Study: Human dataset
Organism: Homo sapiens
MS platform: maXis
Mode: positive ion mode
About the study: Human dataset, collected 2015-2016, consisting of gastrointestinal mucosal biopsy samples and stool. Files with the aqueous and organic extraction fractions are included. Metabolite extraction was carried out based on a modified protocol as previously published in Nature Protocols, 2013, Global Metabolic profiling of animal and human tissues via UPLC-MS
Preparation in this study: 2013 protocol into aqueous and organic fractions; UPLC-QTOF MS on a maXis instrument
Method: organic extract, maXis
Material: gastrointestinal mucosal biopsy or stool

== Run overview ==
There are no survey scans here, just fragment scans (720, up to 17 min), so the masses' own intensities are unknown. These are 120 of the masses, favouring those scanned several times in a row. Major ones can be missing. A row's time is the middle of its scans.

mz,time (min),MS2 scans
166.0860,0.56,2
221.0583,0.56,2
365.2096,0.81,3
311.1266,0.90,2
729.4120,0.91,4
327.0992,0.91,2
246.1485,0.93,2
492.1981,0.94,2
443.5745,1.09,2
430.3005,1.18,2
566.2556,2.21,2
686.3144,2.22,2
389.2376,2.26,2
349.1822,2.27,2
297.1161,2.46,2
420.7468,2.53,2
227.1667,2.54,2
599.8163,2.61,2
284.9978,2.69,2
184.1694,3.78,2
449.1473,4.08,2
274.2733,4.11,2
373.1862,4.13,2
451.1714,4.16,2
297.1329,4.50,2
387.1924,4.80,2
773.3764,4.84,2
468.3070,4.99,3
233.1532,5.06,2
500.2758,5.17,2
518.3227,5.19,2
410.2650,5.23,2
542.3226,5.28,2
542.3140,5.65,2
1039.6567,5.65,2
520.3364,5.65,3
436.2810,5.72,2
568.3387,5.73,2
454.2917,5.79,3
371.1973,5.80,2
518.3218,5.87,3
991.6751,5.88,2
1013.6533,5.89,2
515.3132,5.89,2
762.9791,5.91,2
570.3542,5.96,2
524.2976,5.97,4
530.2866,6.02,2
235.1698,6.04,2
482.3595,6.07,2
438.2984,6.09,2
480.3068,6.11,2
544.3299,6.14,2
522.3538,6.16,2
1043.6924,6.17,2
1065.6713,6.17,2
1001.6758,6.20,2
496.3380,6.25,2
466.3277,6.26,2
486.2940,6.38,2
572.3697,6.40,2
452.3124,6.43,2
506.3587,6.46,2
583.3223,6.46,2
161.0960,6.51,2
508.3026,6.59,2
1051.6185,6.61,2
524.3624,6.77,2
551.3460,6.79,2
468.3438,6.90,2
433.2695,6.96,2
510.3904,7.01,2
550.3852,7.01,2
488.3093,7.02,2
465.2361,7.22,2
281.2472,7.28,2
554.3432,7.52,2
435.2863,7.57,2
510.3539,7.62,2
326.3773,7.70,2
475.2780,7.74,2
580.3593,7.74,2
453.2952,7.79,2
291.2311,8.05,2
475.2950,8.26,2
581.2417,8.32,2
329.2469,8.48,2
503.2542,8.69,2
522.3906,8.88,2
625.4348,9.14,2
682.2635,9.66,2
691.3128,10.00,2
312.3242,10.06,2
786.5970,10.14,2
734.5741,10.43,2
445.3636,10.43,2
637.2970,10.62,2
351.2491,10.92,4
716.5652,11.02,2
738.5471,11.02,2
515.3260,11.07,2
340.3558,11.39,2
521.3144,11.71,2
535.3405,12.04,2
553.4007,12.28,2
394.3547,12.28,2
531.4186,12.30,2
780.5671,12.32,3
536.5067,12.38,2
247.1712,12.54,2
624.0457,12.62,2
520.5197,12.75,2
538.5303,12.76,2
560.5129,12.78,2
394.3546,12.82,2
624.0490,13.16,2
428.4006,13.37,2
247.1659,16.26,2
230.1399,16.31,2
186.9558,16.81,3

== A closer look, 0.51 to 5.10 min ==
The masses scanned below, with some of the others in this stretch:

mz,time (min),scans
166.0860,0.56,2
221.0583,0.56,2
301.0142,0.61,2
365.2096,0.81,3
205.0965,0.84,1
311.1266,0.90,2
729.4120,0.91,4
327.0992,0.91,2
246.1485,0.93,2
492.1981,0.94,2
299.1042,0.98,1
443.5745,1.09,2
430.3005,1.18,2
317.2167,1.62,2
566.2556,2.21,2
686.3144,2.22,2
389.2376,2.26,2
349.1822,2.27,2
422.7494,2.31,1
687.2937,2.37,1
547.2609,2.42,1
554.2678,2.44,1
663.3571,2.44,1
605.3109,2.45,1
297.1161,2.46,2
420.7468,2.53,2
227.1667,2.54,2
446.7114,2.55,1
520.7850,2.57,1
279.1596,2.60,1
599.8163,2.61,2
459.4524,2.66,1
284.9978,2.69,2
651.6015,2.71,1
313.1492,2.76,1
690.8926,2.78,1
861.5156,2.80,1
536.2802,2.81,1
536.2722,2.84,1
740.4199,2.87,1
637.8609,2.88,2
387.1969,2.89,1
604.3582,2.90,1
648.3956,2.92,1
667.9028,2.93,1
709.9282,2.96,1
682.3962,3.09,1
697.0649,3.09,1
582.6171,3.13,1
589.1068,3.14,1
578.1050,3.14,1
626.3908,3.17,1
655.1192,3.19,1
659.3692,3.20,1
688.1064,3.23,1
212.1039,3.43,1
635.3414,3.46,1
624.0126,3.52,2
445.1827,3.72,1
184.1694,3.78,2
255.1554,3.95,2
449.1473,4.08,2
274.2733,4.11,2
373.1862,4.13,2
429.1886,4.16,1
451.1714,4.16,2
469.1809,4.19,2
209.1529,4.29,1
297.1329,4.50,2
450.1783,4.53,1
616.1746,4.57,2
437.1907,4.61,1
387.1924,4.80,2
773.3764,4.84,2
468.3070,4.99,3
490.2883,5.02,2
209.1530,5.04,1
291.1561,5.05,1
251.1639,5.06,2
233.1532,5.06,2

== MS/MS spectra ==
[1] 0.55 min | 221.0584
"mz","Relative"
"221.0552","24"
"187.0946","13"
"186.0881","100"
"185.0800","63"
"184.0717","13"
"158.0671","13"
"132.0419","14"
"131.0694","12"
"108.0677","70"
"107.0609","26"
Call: The ion is C10H10ClN4+. A better scan would help confirm this. Some main peaks are unassigned, so the spectrum may be mixed.

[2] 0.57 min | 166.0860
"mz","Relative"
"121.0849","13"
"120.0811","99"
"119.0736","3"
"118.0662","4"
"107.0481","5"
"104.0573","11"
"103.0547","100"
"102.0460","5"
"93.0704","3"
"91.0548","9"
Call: Neutral losses: CH2O2 to 120.0811. Peaks explained: 120.0811 C8H10N+, 103.0547 C8H7+. Tentatively Phenylalanine, NC(Cc1ccccc1)C(=O)O (C9H11NO2, [M+H]+). Confidence 0.66.
Candidates for C9H11NO2 [M+H]+, with the chance of each:
  Phenylalanine, NC(Cc1ccccc1)C(=O)O 66%
  something else 34%

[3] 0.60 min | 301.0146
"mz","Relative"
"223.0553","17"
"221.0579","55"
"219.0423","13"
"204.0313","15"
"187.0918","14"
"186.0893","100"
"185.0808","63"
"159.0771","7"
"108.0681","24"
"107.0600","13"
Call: Neutral losses: SO3 to 221.0579. Formula: undetermined. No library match.

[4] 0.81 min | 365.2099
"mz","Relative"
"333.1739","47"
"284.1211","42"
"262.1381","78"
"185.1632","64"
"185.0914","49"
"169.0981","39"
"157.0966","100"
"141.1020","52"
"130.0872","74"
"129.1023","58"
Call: By mass alone: 129.1023 C6H13N2O+. Formula: undetermined. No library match.

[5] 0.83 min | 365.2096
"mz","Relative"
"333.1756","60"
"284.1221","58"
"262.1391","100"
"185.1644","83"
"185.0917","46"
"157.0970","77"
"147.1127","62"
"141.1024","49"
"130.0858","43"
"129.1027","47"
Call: By mass alone: 147.1127 C6H15N2O2+, 141.1024 C7H13N2O+, 129.1027 C6H13N2O+. Formula: undetermined. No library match.

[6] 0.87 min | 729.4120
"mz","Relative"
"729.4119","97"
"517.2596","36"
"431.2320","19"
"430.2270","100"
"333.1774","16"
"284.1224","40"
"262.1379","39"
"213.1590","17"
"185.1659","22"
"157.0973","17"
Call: Fragments: 213.1590 C11H21N2O2+, 157.0973 C7H13N2O2+. Ion C32H57N8O11+, likely [M+H]+ of C32H56N8O11; structure open. Confidence 0.77.

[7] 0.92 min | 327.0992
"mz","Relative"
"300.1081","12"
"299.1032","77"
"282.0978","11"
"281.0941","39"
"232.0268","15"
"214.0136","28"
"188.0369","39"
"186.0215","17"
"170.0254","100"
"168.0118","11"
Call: Neutral losses: CH2O2 to 281.0941. Formula: undetermined. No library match.

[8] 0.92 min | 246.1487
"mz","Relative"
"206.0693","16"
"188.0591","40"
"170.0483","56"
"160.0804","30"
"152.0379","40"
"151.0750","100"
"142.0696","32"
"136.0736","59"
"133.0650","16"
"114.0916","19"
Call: By mass alone: 114.0916 C6H12NO+. Formula: undetermined. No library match.

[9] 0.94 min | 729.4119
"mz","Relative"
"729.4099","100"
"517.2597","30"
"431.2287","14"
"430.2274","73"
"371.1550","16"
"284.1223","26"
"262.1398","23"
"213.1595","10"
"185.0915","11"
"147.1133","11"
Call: Assigned ions: 213.1595 C11H21N2O2+, 185.0915 C8H13N2O3+, 147.1133 C6H15N2O2+. Ion C32H57N8O11+, likely [M+H]+ of C32H56N8O11; structure open. Confidence 0.77.

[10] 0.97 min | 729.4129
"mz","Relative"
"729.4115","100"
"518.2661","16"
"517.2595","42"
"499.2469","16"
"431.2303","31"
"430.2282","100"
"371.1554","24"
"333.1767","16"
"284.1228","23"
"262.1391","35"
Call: Ion C32H57N8O11+, likely [M+H]+ of C32H56N8O11; structure open. Confidence 0.77.

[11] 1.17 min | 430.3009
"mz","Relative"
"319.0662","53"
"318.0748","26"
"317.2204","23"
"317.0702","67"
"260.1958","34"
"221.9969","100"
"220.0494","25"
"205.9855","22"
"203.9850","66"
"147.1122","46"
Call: By mass alone: 147.1122 C6H15N2O2+. Formula: undetermined. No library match.

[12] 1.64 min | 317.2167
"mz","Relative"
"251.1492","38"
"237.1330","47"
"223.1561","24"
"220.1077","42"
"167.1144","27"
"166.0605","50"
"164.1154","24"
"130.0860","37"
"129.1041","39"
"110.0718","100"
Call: Formula: undetermined. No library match.

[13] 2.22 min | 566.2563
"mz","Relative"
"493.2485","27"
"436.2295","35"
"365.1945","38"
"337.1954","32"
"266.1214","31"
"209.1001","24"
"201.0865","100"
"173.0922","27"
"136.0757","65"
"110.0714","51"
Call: Formula: undetermined. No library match.

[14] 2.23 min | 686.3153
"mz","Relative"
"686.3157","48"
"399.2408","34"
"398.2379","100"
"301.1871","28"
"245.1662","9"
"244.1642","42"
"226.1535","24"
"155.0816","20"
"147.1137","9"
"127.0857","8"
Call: Fragment formulas: 301.1871 C13H25N4O4+, 155.0816 C7H11N2O2+, 147.1137 C6H15N2O2+, 127.0857 C6H11N2O+. Ion C29H48N7O10S+, likely [M+H]+ of C29H47N7O10S; structure open. Confidence 0.90.
Candidates for C29H47N7O10S [M+H]+, with the chance of each:
  CSCCC(NC(C)=O)C(=O)NC(CC(=O)O)C(=O)N1CCCC1C(=O)NCC(=O)N1CCCC1C(=O)NC(CCCCN)C(=O)O (in silico) 21%
  something else 79%

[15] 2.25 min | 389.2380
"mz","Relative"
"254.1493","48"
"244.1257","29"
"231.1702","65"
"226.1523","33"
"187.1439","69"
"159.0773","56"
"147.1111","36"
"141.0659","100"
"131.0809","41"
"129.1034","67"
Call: Fragments: 187.1439 C9H19N2O2+, 141.0659 C6H9N2O2+. Tentative composition C17H33N4O6+. Confidence 0.55.

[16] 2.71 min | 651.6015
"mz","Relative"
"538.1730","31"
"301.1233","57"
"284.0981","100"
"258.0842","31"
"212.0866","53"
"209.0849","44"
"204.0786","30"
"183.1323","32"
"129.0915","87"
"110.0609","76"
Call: By mass alone: 129.0915 C7H13O2+, 110.0609 C6H8NO+. Formula: undetermined. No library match.

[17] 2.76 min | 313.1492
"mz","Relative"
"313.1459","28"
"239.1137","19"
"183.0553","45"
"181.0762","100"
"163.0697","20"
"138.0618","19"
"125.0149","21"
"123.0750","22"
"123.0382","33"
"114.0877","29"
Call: Formula: undetermined. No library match.

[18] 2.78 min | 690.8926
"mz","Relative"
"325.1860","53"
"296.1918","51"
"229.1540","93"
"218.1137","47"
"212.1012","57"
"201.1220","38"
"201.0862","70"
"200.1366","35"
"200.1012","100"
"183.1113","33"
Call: Formula: undetermined. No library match.

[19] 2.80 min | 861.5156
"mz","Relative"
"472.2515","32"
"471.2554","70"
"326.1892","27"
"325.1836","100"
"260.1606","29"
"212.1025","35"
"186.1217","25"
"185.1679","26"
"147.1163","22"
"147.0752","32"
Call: By mass alone: 147.1163 C11H15+. Formula: undetermined. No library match.

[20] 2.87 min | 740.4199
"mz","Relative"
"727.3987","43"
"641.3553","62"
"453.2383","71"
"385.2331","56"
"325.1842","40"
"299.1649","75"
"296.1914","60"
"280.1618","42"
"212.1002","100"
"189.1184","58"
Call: Formula: undetermined. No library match.

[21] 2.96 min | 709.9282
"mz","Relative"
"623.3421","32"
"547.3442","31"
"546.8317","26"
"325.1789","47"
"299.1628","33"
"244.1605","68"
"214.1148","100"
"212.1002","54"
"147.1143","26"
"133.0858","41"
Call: Formula: undetermined. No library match.

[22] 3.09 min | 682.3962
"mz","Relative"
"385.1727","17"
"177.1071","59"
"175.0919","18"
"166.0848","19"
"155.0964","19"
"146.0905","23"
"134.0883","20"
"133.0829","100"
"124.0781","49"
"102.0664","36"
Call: Formula: undetermined. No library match.

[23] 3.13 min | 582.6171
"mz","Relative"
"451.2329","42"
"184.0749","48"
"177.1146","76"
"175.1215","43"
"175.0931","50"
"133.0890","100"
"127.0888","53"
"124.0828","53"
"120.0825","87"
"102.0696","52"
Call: Formula: undetermined. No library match.

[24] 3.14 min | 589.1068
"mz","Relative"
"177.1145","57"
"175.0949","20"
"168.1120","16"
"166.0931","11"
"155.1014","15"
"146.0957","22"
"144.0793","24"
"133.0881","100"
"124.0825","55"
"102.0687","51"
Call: By mass alone: 146.0957 C10H12N+. Formula: undetermined. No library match.

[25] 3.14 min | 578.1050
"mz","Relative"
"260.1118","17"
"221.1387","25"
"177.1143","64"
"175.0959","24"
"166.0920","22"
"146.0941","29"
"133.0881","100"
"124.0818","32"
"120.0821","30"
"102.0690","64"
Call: Formula: undetermined. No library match.

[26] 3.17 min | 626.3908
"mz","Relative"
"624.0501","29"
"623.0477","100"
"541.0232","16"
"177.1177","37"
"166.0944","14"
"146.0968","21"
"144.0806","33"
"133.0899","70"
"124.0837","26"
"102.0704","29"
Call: By mass alone: 146.0968 C10H12N+, 144.0806 C10H10N+. Formula: undetermined. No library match.

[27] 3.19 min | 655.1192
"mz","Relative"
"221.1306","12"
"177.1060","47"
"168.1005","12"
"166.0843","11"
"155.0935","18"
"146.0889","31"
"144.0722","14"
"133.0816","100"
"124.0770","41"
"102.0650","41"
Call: Peaks explained: 166.0843 C7H11F3N+, 133.0816 C7H11F2+, 124.0770 C4H11FNO2+. Level 4: C29H21F3N6O7S | [M+H]+.

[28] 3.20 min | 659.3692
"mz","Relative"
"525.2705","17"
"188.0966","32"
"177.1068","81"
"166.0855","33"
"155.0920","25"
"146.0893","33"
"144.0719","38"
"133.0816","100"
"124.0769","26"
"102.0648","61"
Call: By mass alone: 155.0920 C6H11N4O+. Formula: undetermined. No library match.

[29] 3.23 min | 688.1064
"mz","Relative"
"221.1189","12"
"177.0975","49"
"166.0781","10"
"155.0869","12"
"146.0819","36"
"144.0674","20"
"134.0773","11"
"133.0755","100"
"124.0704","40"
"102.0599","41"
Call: By mass alone: 146.0819 C6H12NO3+, 133.0755 C8H9N2+. Formula: undetermined. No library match.

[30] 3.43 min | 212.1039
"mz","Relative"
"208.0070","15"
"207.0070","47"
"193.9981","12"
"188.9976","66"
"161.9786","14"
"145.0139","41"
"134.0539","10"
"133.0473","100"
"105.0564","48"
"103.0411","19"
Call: Formula: undetermined. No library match.

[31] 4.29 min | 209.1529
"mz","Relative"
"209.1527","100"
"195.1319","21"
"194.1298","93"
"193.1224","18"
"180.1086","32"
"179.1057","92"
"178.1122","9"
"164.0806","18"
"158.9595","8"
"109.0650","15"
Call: Assigned product ions: 193.1224 C12H17O2+, 179.1057 C11H15O2+. The ion is C13H21O2+. Confidence 0.94.

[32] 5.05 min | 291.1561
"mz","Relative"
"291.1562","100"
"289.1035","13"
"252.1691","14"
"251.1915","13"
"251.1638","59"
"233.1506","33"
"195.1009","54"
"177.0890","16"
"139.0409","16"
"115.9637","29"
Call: Peaks explained: 251.1638 C15H23O3+, 233.1506 C13H22NaO2+, 195.1009 C11H15O3+, 177.0890 C9H14NaO2+. Tentative composition C15H24NaO4+.

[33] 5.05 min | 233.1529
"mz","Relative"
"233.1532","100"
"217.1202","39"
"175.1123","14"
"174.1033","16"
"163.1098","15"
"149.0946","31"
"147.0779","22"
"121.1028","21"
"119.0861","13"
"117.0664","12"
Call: Assigned product ions: 175.1123 C12H15O+, 119.0861 C9H11+. Tentative composition C15H21O2+.

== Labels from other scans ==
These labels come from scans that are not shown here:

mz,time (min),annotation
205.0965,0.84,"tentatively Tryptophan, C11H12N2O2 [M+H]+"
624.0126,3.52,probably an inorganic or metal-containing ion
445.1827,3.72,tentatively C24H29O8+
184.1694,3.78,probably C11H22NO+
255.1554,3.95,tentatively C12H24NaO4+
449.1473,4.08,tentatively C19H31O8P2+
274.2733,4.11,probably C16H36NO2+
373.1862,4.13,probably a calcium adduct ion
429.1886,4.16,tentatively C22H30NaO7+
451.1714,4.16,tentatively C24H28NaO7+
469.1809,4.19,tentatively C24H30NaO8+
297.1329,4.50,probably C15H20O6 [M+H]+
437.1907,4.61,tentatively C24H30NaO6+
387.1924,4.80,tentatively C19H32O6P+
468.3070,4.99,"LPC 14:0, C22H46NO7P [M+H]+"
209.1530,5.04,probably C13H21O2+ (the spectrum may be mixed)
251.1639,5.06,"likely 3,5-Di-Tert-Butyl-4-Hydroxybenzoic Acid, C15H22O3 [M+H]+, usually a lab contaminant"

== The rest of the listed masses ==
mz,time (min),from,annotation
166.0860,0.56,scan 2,"tentatively Phenylalanine, C9H11NO2 [M+H]+"
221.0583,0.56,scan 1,probably C10H10ClN4+ (the spectrum may be mixed)
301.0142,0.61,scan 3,unknown
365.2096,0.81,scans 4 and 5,unknown
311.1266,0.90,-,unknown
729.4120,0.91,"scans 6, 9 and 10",probably C32H56N8O11 [M+H]+
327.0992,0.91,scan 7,unknown
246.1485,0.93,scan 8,unknown
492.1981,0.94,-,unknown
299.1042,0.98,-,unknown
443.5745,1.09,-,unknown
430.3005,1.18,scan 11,unknown
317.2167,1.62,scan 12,unknown
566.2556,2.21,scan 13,unknown
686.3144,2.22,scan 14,probably C29H47N7O10S [M+H]+
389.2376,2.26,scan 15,tentatively C17H33N4O6+
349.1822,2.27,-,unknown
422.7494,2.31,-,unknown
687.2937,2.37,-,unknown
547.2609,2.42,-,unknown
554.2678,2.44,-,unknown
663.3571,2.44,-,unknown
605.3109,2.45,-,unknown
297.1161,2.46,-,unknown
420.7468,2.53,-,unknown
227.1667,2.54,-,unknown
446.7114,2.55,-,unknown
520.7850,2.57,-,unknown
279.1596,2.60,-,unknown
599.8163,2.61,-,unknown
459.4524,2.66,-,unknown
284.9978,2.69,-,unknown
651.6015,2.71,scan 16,unknown
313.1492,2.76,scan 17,unknown
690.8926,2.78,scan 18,unknown
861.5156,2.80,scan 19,unknown
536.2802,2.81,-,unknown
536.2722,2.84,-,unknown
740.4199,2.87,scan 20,unknown
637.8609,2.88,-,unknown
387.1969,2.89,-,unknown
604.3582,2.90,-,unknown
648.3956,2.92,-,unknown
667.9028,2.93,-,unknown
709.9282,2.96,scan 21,unknown
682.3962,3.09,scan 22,unknown
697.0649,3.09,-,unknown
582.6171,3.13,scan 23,unknown
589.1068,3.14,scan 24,unknown
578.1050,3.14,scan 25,unknown
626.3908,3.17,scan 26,unknown
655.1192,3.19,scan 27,probably C29H21F3N6O7S [M+H]+
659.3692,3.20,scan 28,unknown
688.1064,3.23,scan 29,unknown
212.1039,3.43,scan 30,unknown
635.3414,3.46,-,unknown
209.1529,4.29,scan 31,C13H21O2+
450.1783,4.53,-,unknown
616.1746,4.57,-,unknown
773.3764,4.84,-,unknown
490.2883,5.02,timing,probably [M+Na]+ of the molecule that gives 468.3070 (LPC 14:0)
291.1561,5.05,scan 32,tentatively C15H24NaO4+
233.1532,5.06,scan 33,tentatively C15H21O2+

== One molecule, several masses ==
- At 4.99 min, 2 masses probably come from one molecule, LPC 14:0 (C22H46NO7P): 468.3070 [M+H]+ and 490.2883 [M+Na]+.